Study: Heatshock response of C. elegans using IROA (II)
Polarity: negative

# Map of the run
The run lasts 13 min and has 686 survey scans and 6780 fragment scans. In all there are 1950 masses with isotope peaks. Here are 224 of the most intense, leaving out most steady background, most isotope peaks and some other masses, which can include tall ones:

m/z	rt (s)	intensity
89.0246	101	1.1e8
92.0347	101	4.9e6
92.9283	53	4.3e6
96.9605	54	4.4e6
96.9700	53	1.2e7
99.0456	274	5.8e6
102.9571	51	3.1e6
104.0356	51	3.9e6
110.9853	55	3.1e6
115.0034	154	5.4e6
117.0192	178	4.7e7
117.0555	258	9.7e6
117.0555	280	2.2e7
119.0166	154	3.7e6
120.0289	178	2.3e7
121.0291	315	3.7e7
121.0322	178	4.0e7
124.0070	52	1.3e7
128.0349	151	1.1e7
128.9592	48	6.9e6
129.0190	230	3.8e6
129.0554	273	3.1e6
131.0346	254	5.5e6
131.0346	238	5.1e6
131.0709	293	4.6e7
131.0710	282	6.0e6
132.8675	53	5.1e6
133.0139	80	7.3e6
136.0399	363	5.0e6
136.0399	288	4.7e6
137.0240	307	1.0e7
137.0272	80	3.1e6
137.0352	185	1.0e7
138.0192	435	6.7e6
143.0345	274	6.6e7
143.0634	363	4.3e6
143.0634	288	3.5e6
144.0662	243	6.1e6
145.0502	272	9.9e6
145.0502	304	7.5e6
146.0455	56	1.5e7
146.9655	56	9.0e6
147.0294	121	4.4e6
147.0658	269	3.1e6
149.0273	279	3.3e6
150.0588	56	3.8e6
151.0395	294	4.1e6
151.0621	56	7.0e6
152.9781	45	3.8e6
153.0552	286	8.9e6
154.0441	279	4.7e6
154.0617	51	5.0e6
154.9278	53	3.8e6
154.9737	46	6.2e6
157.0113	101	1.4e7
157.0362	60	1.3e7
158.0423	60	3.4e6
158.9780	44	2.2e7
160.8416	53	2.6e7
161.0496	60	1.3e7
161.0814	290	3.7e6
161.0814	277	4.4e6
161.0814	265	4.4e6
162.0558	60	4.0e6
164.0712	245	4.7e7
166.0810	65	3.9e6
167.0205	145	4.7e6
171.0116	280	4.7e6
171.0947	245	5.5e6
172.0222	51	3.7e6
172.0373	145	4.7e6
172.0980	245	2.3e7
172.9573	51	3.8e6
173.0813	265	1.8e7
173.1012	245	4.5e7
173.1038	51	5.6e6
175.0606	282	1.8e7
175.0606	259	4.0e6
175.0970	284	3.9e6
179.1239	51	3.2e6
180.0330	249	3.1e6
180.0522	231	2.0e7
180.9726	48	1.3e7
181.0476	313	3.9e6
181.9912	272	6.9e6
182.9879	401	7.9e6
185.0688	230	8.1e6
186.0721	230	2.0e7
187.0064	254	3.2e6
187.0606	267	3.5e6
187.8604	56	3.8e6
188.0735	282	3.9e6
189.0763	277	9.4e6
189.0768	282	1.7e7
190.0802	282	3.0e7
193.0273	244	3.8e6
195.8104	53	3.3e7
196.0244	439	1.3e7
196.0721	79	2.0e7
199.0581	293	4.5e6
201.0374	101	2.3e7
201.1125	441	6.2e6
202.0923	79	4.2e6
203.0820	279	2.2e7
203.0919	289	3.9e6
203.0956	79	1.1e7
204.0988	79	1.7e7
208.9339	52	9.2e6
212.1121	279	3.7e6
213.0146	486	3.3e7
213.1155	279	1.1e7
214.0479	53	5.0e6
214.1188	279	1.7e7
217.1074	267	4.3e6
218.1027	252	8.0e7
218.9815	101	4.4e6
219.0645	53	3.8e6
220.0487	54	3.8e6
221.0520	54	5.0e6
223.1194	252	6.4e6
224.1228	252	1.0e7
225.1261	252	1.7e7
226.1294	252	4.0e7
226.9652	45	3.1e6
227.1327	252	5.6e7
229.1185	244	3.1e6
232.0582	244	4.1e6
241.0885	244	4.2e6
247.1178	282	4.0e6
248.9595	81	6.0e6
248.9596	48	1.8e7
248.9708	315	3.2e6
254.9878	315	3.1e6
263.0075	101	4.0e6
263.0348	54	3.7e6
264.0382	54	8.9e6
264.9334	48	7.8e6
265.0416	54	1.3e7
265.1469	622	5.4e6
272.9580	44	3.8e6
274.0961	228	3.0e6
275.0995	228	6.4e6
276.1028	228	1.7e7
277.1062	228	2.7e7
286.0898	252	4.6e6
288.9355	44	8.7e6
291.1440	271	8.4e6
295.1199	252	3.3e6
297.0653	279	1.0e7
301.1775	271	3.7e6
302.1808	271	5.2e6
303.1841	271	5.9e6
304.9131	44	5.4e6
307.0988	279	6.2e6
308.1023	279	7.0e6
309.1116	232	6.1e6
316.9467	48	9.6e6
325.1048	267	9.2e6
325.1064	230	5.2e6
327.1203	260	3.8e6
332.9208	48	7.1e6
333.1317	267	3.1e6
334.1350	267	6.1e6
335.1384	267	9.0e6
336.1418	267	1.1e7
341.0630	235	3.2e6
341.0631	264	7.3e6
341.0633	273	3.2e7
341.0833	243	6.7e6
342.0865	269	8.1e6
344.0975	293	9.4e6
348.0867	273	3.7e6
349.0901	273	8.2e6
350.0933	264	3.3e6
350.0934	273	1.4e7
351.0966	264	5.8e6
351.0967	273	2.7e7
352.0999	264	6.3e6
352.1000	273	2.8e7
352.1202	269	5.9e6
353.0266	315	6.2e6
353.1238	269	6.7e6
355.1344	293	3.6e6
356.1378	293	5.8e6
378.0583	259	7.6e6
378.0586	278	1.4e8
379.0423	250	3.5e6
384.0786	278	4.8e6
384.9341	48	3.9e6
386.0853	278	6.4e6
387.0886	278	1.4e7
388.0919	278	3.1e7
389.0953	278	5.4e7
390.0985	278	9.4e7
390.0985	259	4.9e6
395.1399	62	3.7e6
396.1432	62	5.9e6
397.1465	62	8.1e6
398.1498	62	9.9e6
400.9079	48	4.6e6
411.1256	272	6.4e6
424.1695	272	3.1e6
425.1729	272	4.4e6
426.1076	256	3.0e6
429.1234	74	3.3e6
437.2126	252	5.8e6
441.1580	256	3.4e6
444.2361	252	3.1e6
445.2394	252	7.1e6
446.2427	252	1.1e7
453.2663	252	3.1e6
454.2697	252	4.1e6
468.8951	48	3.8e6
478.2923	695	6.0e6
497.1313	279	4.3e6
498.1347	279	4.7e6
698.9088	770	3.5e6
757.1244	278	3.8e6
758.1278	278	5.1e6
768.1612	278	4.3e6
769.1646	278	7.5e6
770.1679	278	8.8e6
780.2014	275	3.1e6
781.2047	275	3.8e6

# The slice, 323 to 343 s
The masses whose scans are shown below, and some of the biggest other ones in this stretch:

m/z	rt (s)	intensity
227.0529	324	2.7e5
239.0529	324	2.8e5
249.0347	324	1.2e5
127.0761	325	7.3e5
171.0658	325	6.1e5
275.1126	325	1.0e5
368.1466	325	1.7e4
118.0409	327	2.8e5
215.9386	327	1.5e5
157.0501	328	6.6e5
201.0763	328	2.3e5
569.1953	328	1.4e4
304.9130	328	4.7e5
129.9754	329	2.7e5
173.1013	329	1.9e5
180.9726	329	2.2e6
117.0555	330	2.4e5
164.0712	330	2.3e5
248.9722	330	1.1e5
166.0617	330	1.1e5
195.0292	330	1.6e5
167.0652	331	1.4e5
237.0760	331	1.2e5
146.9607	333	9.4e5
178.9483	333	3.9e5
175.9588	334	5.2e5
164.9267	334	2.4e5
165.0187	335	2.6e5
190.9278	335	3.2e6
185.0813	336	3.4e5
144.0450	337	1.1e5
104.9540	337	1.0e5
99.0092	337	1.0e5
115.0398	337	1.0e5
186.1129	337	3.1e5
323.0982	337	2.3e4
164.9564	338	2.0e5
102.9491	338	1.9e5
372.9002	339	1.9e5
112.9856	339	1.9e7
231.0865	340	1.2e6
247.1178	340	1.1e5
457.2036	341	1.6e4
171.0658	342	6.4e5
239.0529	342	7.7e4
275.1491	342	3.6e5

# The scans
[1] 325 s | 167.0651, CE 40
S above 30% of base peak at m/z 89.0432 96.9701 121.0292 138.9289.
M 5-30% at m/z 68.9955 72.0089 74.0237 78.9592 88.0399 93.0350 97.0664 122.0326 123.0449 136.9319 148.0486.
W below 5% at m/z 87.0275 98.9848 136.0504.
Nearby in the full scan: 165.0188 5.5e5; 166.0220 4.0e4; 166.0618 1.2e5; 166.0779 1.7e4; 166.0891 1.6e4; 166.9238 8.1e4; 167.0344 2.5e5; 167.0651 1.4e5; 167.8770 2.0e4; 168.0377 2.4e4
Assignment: No annotation. The spectrum may be mixed.

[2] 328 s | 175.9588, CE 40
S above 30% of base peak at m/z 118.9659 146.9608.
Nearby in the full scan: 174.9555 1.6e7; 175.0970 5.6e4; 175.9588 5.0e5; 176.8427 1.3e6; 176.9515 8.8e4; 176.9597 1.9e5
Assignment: Likely inorganic or metal-containing ion. Confidence 0.80.

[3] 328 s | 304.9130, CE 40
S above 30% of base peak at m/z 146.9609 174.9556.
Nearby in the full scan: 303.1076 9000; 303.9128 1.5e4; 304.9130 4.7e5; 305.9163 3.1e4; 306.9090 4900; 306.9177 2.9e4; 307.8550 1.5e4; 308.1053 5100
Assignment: Likely inorganic or metal-containing ion. Confidence 0.80.

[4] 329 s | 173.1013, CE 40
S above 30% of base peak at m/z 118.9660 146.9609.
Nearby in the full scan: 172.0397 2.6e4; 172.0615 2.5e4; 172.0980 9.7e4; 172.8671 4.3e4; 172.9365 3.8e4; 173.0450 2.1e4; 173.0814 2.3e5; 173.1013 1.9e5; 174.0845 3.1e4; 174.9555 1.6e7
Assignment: Likely inorganic or metal-containing ion. Confidence 0.80. The spectrum may be mixed.

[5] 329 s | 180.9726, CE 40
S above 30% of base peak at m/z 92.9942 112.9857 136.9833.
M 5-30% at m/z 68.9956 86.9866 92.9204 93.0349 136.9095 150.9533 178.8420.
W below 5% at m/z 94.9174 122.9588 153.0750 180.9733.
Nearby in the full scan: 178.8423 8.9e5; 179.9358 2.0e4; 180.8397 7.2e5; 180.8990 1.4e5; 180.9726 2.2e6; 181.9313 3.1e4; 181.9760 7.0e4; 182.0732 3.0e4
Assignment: Likely inorganic or metal-containing ion. Confidence 0.80.

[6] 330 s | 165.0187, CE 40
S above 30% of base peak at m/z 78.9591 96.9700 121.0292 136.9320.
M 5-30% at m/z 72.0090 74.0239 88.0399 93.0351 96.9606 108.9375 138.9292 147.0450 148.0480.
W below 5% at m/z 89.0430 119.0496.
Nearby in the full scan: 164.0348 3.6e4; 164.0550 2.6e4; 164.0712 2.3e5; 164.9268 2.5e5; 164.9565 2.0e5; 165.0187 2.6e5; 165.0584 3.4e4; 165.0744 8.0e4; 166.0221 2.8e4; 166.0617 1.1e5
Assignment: Likely formula C8H6O4 ([M-H]-, ion C8H5O4-). Much of the strong signal is not assigned to this ion. The spectrum may be mixed.

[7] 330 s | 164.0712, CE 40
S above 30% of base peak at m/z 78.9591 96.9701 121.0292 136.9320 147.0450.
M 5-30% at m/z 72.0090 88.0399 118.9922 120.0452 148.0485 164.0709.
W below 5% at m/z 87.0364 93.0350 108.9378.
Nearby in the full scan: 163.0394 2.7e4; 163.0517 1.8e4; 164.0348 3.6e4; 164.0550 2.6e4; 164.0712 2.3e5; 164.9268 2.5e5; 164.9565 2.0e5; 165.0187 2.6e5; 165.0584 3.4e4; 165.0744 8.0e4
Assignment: Mass differences fit NH3 to 147.0450.

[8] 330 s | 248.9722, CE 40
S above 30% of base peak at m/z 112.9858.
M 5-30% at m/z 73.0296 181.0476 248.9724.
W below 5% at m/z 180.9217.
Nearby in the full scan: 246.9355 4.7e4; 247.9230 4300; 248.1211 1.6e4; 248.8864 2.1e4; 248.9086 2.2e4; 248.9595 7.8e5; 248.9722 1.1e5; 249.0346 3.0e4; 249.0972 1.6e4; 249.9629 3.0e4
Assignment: Likely inorganic or metal-containing ion. Confidence 0.80. The spectrum may be mixed.

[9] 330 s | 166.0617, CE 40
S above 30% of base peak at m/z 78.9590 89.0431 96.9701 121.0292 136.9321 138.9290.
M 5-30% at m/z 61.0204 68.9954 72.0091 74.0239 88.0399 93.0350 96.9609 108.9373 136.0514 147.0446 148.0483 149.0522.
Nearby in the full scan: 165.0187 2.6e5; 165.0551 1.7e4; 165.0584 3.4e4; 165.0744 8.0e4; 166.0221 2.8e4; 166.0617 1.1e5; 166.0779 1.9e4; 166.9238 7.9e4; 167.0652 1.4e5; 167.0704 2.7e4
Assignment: Mass differences fit CH2O to 136.0514.

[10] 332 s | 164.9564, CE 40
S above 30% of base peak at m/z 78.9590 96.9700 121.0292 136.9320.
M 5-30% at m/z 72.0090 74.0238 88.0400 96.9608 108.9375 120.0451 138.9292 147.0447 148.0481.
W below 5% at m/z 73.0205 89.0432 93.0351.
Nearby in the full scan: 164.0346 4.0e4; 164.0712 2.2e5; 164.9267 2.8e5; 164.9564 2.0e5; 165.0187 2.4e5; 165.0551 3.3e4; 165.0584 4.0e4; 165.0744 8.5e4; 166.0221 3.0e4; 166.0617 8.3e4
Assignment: No annotation. The spectrum may be mixed.

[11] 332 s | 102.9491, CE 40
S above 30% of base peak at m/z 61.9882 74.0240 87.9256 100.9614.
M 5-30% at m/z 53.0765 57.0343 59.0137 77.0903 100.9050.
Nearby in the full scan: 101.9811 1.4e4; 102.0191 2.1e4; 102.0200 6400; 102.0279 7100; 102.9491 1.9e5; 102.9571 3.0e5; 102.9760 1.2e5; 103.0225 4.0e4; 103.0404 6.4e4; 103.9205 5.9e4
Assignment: Unassigned. The spectrum may be mixed.

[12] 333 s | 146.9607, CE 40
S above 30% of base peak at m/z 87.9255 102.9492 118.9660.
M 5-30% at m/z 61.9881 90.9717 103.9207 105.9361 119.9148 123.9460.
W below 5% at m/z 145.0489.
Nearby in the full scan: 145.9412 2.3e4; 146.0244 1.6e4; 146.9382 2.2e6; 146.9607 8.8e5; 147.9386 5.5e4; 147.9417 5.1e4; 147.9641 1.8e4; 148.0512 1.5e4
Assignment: Likely inorganic or metal-containing ion. Confidence 0.80. The spectrum may be mixed.

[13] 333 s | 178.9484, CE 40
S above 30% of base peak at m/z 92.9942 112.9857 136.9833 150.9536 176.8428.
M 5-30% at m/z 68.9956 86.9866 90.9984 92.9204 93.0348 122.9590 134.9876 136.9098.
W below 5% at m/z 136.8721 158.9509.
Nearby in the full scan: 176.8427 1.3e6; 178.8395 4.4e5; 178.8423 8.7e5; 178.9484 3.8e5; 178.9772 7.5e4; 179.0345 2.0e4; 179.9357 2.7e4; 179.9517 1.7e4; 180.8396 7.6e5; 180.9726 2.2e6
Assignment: Likely inorganic or metal-containing ion. Confidence 0.80. The spectrum may be mixed.

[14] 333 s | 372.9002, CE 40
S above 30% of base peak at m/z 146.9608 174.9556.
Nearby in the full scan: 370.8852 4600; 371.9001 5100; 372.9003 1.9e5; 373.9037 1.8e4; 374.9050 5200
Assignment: Likely inorganic or metal-containing ion. Confidence 0.80.

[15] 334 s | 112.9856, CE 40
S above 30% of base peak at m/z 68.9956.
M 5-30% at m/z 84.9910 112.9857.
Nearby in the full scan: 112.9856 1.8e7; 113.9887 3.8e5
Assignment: [M-H]- of C2HF3O2, probably Trifluoroacetic acid, O=C(O)C(F)(F)F. A better scan would help confirm this. Confidence 0.77.
Peak formulas, by exact mass:
  112.9857 = C2F3O2- (precursor)
  84.9910 = CF3O-
  68.9956 = CF3-
Structure candidates for C2HF3O2 [M-H]-, most likely first:
  Trifluoroacetic acid, O=C(O)C(F)(F)F 0.77
  not listed 0.23

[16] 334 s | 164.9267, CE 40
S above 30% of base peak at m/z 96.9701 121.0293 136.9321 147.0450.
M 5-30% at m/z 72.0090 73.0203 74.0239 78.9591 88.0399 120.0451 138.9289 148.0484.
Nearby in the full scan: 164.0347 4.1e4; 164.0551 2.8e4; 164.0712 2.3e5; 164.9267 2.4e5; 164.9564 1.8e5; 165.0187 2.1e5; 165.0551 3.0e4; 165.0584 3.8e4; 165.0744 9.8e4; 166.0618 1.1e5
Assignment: Mass differences fit CO to 136.9321. The spectrum may be mixed.

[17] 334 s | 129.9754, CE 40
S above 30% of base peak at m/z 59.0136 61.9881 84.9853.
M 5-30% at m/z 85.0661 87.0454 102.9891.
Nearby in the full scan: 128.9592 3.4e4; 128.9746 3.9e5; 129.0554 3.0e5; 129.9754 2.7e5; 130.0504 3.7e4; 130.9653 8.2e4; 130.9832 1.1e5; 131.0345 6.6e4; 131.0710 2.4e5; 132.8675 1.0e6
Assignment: Unknown.

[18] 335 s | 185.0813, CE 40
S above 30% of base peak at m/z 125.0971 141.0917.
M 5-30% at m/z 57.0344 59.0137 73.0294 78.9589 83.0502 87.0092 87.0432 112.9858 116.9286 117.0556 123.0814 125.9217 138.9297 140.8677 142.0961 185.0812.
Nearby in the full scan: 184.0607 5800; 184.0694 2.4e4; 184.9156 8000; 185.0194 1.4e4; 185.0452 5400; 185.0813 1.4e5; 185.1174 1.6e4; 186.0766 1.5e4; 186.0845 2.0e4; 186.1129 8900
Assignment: Ion formula C9H13O4-; adduct and structure open. Confidence 0.97.
Peak formulas, by exact mass:
  185.0812 = C9H13O4- (precursor)
  141.0917 = C8H13O2-
  123.0814 = C8H11O-
  117.0556 = C5H9O3-
  87.0092 = C3H3O3-
  83.0502 = C5H7O-
  73.0294 = C3H5O2-
  59.0137 = C2H3O2-
  57.0344 = C3H5O-

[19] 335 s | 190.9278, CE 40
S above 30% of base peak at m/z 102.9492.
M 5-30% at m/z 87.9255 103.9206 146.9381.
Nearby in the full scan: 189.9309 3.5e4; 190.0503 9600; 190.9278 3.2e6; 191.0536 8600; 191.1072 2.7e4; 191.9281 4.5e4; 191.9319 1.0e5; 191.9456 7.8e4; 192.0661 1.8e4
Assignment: Likely inorganic or metal-containing ion. Confidence 0.80.

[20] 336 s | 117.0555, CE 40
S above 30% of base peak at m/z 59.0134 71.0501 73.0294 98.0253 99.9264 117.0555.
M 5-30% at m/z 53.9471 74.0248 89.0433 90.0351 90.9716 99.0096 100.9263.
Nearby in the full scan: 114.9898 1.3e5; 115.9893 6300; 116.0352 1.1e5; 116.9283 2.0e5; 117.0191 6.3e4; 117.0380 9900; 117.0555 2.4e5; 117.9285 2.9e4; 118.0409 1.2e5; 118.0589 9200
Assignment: Ion formula C5H9O3-; adduct and structure open. A better scan would help confirm this. Confidence 0.95. The spectrum may be mixed.
Peak formulas, by exact mass:
  117.0555 = C5H9O3- (precursor)
  73.0294 = C3H5O2-
  71.0501 = C4H7O-
  59.0134 = C2H3O2-

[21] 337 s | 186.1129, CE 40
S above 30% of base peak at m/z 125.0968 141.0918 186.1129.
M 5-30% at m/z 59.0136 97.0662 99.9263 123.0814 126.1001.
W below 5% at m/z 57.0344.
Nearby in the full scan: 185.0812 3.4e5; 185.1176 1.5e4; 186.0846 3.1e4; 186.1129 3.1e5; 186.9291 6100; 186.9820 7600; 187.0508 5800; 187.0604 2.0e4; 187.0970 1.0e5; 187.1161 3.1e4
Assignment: Tentative composition C9H16NO3-. The call may need more than this one scan. Confidence 0.74.
Peak formulas, by exact mass:
  186.1129 = C9H16NO3- (precursor)
  141.0918 = C8H13O2-
  125.0968 = C8H13O-
  123.0814 = C8H11O-
  97.0662 = C6H9O-
  59.0136 = C2H3O2-
  57.0344 = C3H5O-

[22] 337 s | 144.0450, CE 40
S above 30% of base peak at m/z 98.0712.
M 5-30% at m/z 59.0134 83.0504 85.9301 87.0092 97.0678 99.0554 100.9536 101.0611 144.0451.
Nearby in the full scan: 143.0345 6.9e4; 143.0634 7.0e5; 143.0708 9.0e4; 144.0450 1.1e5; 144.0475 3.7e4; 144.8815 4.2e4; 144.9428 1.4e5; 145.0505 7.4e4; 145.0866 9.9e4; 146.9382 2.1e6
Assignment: No confident match or formula.

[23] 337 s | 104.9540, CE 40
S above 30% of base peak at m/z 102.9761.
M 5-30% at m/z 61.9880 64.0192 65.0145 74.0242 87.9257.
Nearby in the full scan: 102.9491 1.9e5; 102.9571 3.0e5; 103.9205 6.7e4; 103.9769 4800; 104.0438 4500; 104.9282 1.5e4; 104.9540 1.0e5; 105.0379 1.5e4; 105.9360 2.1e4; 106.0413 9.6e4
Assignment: Unassigned.

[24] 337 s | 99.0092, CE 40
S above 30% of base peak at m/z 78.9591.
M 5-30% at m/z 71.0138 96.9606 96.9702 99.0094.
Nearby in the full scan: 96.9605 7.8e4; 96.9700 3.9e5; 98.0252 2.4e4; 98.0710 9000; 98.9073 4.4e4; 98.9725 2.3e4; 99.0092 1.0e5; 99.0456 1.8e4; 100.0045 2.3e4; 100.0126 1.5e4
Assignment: Likely inorganic or metal-containing ion. Confidence 0.80.

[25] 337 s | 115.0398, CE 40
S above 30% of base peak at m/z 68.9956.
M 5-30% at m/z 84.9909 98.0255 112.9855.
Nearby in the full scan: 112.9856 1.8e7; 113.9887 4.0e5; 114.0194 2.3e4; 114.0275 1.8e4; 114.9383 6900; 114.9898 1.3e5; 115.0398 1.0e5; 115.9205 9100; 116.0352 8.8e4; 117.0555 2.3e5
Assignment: Tentative composition C5H7O3-. This ion alone may not settle the call. Much of the strong signal is not assigned to this ion. The spectrum may be mixed.

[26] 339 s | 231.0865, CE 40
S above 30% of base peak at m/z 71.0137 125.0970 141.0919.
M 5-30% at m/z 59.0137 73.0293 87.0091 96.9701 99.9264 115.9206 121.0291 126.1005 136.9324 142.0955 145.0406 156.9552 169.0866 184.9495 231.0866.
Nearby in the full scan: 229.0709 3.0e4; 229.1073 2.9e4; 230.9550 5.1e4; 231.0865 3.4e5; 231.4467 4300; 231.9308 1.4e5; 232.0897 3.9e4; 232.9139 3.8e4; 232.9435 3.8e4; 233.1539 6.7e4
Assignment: Ion formula C10H15O6-; adduct and structure open. This ion alone may not settle the call. Confidence 0.91.
Peak formulas, by exact mass:
  231.0866 = C10H15O6- (precursor)
  169.0866 = C9H13O3-
  141.0919 = C8H13O2-
  125.0970 = C8H13O-
  121.0291 = C7H5O2-
  87.0091 = C3H3O3-
  73.0293 = C3H5O2-
  71.0137 = C3H3O2-
  59.0137 = C2H3O2-

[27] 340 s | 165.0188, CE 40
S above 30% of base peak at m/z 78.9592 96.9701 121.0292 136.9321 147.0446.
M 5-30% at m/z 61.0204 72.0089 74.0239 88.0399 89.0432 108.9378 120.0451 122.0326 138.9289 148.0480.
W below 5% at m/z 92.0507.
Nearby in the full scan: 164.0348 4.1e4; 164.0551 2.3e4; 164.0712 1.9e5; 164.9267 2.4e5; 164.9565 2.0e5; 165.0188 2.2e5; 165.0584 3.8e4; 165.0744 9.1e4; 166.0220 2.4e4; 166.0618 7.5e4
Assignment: Likely formula C8H6O4 ([M-H]-, ion C8H5O4-). Much of the strong signal is not assigned to this ion. The spectrum may be mixed.

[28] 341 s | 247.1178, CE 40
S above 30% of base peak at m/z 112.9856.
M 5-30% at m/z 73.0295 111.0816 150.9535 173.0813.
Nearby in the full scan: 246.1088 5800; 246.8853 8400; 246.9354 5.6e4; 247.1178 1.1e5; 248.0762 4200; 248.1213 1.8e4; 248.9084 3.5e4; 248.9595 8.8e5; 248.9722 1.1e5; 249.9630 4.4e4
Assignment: Tentative composition C11H19O6-. Much of the strong signal is not assigned to this ion.

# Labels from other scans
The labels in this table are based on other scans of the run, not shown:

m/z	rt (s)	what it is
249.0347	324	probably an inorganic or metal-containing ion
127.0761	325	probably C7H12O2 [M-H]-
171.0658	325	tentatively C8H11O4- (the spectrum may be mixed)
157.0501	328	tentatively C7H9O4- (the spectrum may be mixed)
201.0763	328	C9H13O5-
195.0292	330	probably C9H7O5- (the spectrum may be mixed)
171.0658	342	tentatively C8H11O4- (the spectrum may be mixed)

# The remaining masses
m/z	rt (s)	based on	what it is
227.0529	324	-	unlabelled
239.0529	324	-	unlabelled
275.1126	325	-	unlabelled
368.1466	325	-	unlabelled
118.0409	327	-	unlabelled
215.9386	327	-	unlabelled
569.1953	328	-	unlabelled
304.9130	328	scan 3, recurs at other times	probably an inorganic or metal-containing ion (perhaps background, or a peak's tail)
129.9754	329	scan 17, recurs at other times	unlabelled (perhaps background, or a peak's tail)
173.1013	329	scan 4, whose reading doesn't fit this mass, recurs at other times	unlabelled (perhaps background, or a peak's tail)
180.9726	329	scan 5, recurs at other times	probably an inorganic or metal-containing ion (perhaps background, or a peak's tail)
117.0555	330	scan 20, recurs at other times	probably C5H9O3- (the spectrum may be mixed) (perhaps background, or a peak's tail)
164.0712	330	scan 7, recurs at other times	unlabelled (perhaps background, or a peak's tail)
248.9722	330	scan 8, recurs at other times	probably an inorganic or metal-containing ion (perhaps background, or a peak's tail)
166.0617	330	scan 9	unlabelled
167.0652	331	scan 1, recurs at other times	unlabelled (perhaps background, or a peak's tail)
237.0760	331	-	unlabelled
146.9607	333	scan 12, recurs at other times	probably an inorganic or metal-containing ion (perhaps background, or a peak's tail)
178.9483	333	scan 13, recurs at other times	probably an inorganic or metal-containing ion (perhaps background, or a peak's tail)
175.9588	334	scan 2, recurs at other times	probably an inorganic or metal-containing ion (perhaps background, or a peak's tail)
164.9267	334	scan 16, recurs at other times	unlabelled (perhaps background, or a peak's tail)
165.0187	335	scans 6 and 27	probably C8H6O4 [M-H]- (the spectrum may be mixed)
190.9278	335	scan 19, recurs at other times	probably an inorganic or metal-containing ion (perhaps background, or a peak's tail)
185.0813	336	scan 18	C9H13O4-
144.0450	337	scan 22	unlabelled
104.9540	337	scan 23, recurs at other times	unlabelled (perhaps background, or a peak's tail)
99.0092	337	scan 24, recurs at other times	probably an inorganic or metal-containing ion (perhaps background, or a peak's tail)
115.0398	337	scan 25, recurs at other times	tentatively C5H7O3- (the spectrum may be mixed) (perhaps background, or a peak's tail)
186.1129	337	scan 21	tentatively C9H16NO3-
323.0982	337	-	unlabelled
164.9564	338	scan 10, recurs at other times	unlabelled (perhaps background, or a peak's tail)
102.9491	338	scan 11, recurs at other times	unlabelled (perhaps background, or a peak's tail)
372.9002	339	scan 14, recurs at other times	probably an inorganic or metal-containing ion (perhaps background, or a peak's tail)
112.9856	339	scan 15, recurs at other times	likely Trifluoroacetic acid, C2HF3O2 [M-H]-, usually a lab contaminant (perhaps background, or a peak's tail)
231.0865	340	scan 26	probably C10H15O6-
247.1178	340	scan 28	tentatively C11H19O6- (the spectrum may be mixed)
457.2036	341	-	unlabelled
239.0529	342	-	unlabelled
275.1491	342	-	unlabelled